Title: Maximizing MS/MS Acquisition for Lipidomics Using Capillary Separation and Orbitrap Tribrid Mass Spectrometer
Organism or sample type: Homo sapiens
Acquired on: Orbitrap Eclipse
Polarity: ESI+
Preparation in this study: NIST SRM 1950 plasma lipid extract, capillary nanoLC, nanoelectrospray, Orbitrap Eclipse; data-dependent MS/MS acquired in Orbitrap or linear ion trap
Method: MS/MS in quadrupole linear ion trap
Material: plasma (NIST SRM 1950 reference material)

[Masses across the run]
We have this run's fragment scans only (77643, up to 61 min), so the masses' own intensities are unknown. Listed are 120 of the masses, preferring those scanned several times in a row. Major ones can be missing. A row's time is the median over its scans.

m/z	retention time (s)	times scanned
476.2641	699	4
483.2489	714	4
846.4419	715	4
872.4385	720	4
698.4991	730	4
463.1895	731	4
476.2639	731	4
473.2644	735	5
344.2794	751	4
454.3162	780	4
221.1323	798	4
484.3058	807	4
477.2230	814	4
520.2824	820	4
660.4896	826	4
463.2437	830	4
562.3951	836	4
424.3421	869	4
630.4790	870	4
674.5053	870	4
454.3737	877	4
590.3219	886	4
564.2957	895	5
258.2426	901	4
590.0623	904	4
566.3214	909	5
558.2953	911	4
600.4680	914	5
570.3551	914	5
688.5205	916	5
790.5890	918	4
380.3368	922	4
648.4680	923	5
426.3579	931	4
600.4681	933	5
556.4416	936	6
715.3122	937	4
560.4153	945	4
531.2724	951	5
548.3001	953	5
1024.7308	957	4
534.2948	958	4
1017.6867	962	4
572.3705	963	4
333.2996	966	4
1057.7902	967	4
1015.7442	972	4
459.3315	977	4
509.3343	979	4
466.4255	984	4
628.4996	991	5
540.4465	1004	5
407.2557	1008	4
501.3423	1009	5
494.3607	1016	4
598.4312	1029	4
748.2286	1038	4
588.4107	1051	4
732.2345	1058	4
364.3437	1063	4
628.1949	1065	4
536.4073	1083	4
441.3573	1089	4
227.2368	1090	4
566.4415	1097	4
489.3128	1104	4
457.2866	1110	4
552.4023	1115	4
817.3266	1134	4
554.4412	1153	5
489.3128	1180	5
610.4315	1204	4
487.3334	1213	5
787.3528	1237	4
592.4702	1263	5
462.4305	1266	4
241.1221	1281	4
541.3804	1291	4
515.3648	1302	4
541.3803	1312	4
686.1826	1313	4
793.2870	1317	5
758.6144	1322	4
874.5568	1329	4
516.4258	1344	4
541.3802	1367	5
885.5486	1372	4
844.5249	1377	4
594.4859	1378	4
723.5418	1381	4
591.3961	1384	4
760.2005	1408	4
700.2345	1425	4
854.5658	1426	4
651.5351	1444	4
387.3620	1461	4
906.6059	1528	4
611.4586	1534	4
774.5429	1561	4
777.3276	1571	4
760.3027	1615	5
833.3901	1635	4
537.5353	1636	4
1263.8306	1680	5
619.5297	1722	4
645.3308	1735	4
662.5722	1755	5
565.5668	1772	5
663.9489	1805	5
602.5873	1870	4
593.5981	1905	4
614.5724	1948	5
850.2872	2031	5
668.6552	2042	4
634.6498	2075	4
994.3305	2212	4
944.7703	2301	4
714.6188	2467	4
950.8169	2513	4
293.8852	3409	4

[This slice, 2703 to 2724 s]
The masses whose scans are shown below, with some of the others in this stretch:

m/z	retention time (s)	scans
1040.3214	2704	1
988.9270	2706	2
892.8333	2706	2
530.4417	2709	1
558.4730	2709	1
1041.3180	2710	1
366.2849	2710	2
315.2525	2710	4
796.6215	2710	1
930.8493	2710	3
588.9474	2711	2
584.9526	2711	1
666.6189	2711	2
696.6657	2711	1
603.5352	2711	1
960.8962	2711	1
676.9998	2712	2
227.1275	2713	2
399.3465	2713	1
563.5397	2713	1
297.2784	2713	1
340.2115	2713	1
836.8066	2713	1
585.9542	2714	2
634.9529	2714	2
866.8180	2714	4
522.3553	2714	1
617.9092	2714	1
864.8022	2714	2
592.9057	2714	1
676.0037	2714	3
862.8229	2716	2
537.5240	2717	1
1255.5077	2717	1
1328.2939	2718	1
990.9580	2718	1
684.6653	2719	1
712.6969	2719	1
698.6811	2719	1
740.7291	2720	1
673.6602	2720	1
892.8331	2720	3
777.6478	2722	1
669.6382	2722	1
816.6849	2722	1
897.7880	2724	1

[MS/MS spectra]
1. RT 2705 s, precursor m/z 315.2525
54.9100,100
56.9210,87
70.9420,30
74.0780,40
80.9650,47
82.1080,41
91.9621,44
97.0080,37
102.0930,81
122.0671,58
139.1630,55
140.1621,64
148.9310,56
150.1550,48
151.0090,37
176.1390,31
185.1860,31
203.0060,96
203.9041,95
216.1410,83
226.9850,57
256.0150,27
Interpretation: Ion formula probably C18H35O4+. This scan alone may not settle the call. Some main peaks are unassigned, so the spectrum may be mixed.

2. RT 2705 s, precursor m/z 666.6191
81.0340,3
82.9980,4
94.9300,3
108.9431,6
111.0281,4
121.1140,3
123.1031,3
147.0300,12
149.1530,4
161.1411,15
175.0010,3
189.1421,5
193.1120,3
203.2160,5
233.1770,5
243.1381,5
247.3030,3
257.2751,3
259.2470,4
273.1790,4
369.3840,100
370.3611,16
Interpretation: Ion formula C45H80NO2+; adduct and structure open. This scan alone may not settle the call. Some main peaks are unassigned, so the spectrum may be mixed.

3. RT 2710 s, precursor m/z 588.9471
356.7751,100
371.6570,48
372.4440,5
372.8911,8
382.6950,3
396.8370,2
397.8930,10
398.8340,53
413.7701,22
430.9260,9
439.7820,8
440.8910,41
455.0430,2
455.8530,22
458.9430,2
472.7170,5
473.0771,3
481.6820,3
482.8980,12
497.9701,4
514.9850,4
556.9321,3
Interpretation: Likely inorganic or metal-containing ion. Estimated probability 0.65.

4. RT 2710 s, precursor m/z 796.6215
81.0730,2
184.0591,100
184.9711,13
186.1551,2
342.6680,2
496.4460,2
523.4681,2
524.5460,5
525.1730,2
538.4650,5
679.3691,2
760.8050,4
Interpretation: Ion formula probably C46H87NO7P+. This scan alone may not settle the call. Estimated probability 0.71.
Fragment ions:
  184.0591 C8H10NO4+

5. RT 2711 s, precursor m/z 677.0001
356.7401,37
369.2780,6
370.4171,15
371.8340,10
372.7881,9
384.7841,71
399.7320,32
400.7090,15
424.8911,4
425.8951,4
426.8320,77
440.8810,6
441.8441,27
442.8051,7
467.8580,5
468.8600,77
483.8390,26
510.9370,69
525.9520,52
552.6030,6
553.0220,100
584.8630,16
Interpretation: Likely inorganic or metal-containing ion. Estimated probability 0.65.

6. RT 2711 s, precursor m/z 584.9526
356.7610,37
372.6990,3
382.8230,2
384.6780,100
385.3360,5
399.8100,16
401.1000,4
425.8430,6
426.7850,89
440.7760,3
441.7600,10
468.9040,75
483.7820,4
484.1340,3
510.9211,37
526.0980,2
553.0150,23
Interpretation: Likely inorganic or metal-containing ion. Estimated probability 0.65.

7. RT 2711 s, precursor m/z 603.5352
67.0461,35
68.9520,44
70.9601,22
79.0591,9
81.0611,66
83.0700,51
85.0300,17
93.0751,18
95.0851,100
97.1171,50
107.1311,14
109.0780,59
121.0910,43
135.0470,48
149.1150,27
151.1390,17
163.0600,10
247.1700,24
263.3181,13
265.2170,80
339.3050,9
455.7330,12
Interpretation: Ion formula probably C39H71O4+.

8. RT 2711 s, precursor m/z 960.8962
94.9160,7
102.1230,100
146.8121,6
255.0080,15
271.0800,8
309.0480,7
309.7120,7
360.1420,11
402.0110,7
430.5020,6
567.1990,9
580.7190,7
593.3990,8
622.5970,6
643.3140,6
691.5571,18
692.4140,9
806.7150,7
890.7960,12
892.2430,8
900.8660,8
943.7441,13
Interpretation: Ion formula probably C61H118NO6+. Some main peaks are unassigned, so the spectrum may be mixed.

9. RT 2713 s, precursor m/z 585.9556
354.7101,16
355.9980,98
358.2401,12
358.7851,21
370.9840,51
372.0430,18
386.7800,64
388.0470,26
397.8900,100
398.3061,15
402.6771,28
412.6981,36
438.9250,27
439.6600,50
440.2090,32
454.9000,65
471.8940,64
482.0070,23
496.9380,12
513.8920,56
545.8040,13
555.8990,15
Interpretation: Likely inorganic or metal-containing ion. Estimated probability 0.65.

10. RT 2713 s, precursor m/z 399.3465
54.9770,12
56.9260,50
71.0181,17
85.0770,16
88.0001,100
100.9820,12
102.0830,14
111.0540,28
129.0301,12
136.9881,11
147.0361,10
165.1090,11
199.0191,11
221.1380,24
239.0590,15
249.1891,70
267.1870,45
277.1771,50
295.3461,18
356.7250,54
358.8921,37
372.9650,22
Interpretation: Ion formula probably C24H47O4+. This scan alone may not settle the call. Some main peaks are unassigned, so the spectrum may be mixed.

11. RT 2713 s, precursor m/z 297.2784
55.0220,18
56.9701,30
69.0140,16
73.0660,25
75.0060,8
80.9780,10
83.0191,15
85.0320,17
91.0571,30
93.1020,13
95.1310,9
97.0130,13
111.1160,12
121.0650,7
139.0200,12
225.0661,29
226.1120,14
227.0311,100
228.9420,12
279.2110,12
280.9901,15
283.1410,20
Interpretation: No confident formula. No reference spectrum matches.

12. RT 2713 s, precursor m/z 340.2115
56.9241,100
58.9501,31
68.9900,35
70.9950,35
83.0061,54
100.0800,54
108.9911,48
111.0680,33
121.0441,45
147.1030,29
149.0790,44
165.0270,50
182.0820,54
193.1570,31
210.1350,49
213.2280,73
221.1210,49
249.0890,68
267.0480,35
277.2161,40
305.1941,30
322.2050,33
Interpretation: Ion formula probably C18H30NO5+.

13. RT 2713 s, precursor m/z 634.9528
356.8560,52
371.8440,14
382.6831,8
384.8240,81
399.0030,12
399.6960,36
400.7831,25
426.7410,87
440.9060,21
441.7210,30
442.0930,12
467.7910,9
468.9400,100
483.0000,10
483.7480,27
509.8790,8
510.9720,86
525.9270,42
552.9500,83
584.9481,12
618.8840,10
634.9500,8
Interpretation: Likely inorganic or metal-containing ion. Estimated probability 0.65.

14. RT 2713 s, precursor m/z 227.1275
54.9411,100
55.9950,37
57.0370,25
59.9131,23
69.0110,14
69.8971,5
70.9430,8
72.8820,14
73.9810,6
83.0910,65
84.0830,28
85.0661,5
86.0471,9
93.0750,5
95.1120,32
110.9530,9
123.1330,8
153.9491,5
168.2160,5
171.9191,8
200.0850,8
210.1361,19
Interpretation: Ion formula probably C12H19O4+. This scan alone may not settle the call. Some main peaks are unassigned, so the spectrum may be mixed.

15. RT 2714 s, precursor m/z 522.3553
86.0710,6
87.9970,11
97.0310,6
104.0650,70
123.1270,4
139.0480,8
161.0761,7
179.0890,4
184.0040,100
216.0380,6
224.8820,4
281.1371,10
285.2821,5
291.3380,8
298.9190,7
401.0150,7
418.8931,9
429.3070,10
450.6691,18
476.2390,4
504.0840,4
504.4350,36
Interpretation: Ion formula probably C26H53NO7P+. This scan alone may not settle the call.

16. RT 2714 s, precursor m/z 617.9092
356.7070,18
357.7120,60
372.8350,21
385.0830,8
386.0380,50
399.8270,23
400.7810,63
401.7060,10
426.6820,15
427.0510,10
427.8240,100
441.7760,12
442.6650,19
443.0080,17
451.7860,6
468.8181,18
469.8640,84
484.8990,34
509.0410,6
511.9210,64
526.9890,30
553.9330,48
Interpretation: Likely inorganic or metal-containing ion. Estimated probability 0.65.

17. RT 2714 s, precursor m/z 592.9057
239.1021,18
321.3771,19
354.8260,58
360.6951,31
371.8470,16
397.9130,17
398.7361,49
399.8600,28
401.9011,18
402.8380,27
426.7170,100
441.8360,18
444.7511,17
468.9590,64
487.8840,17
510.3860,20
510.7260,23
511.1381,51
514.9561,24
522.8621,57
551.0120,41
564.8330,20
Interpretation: Likely inorganic or metal-containing ion. Estimated probability 0.65.

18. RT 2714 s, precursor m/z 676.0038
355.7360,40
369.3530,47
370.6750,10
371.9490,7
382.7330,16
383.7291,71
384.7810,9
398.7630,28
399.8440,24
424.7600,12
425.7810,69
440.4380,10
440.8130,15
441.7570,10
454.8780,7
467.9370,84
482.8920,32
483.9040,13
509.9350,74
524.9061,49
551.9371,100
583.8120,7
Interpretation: Likely inorganic or metal-containing ion. Estimated probability 0.65.

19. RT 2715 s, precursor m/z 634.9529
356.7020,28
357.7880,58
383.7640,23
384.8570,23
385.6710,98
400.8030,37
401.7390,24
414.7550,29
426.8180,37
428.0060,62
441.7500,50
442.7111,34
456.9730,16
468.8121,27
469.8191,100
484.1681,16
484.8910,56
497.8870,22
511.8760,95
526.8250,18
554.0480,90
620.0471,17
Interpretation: Likely inorganic or metal-containing ion. Estimated probability 0.65.

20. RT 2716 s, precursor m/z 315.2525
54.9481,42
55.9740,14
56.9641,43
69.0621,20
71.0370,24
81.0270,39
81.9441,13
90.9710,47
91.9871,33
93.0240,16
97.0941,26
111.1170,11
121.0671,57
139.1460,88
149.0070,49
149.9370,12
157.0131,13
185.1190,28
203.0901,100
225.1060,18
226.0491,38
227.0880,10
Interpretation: Ion formula C18H35O4+; adduct and structure open. This scan alone may not settle the call. Some main peaks are unassigned, so the spectrum may be mixed.

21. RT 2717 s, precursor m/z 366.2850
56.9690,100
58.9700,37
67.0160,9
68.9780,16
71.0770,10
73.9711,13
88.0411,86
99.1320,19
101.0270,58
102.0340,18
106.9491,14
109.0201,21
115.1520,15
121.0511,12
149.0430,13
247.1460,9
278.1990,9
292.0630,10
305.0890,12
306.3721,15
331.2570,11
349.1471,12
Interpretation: No confident formula. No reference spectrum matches.

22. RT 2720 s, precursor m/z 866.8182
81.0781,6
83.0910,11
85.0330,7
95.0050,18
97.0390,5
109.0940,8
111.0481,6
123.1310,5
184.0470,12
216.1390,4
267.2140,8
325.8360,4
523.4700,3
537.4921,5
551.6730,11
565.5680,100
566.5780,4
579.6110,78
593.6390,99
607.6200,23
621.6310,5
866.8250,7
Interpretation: Ion formula probably C54H108NO6+.

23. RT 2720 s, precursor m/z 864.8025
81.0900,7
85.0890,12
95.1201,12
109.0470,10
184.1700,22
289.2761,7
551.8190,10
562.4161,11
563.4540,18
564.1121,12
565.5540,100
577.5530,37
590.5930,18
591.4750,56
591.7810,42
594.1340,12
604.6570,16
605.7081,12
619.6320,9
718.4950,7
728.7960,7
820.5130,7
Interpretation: Ion formula probably C54H106NO6+.

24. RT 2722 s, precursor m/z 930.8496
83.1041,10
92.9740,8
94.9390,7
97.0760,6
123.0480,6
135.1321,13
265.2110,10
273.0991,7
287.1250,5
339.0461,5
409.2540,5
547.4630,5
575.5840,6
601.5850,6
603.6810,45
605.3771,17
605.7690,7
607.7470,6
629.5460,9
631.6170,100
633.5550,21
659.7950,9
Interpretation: Ion formula probably C59H112NO6+.

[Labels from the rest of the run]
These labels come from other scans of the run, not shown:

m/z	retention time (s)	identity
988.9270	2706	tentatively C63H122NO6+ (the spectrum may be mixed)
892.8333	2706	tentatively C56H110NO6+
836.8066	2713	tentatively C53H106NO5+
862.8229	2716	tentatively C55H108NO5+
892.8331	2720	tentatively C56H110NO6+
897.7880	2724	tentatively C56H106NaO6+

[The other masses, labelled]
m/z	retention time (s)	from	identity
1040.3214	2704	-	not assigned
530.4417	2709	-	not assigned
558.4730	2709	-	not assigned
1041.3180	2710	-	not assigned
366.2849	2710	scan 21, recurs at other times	not assigned (perhaps background, or a peak's tail)
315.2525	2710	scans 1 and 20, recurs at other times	tentatively C18H35O4+ (the spectrum may be mixed) (perhaps background, or a peak's tail)
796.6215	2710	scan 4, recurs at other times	tentatively C46H87NO7P+ (perhaps background, or a peak's tail)
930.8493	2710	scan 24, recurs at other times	tentatively C59H112NO6+ (perhaps background, or a peak's tail)
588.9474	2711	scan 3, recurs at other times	probably an inorganic or metal-containing ion (perhaps background, or a peak's tail)
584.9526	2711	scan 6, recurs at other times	probably an inorganic or metal-containing ion (perhaps background, or a peak's tail)
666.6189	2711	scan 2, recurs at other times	probably C45H80NO2+ (the spectrum may be mixed) (perhaps background, or a peak's tail)
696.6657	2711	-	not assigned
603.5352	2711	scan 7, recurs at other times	tentatively C39H71O4+ (perhaps background, or a peak's tail)
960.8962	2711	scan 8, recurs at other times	tentatively C61H118NO6+ (the spectrum may be mixed) (perhaps background, or a peak's tail)
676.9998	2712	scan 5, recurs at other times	probably an inorganic or metal-containing ion (perhaps background, or a peak's tail)
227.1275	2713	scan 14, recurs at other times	tentatively C12H19O4+ (the spectrum may be mixed) (perhaps background, or a peak's tail)
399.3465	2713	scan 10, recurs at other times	tentatively C24H47O4+ (the spectrum may be mixed) (perhaps background, or a peak's tail)
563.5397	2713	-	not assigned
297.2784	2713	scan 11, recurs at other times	not assigned (perhaps background, or a peak's tail)
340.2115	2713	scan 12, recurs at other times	tentatively C18H30NO5+ (perhaps background, or a peak's tail)
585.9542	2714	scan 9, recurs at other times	probably an inorganic or metal-containing ion (perhaps background, or a peak's tail)
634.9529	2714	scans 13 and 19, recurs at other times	probably an inorganic or metal-containing ion (perhaps background, or a peak's tail)
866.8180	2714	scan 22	tentatively C54H108NO6+
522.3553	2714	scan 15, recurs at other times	tentatively C26H53NO7P+ (perhaps background, or a peak's tail)
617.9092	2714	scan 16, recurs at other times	probably an inorganic or metal-containing ion (perhaps background, or a peak's tail)
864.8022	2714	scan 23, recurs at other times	tentatively C54H106NO6+ (perhaps background, or a peak's tail)
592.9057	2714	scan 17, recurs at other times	probably an inorganic or metal-containing ion (perhaps background, or a peak's tail)
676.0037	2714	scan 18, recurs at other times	probably an inorganic or metal-containing ion (perhaps background, or a peak's tail)
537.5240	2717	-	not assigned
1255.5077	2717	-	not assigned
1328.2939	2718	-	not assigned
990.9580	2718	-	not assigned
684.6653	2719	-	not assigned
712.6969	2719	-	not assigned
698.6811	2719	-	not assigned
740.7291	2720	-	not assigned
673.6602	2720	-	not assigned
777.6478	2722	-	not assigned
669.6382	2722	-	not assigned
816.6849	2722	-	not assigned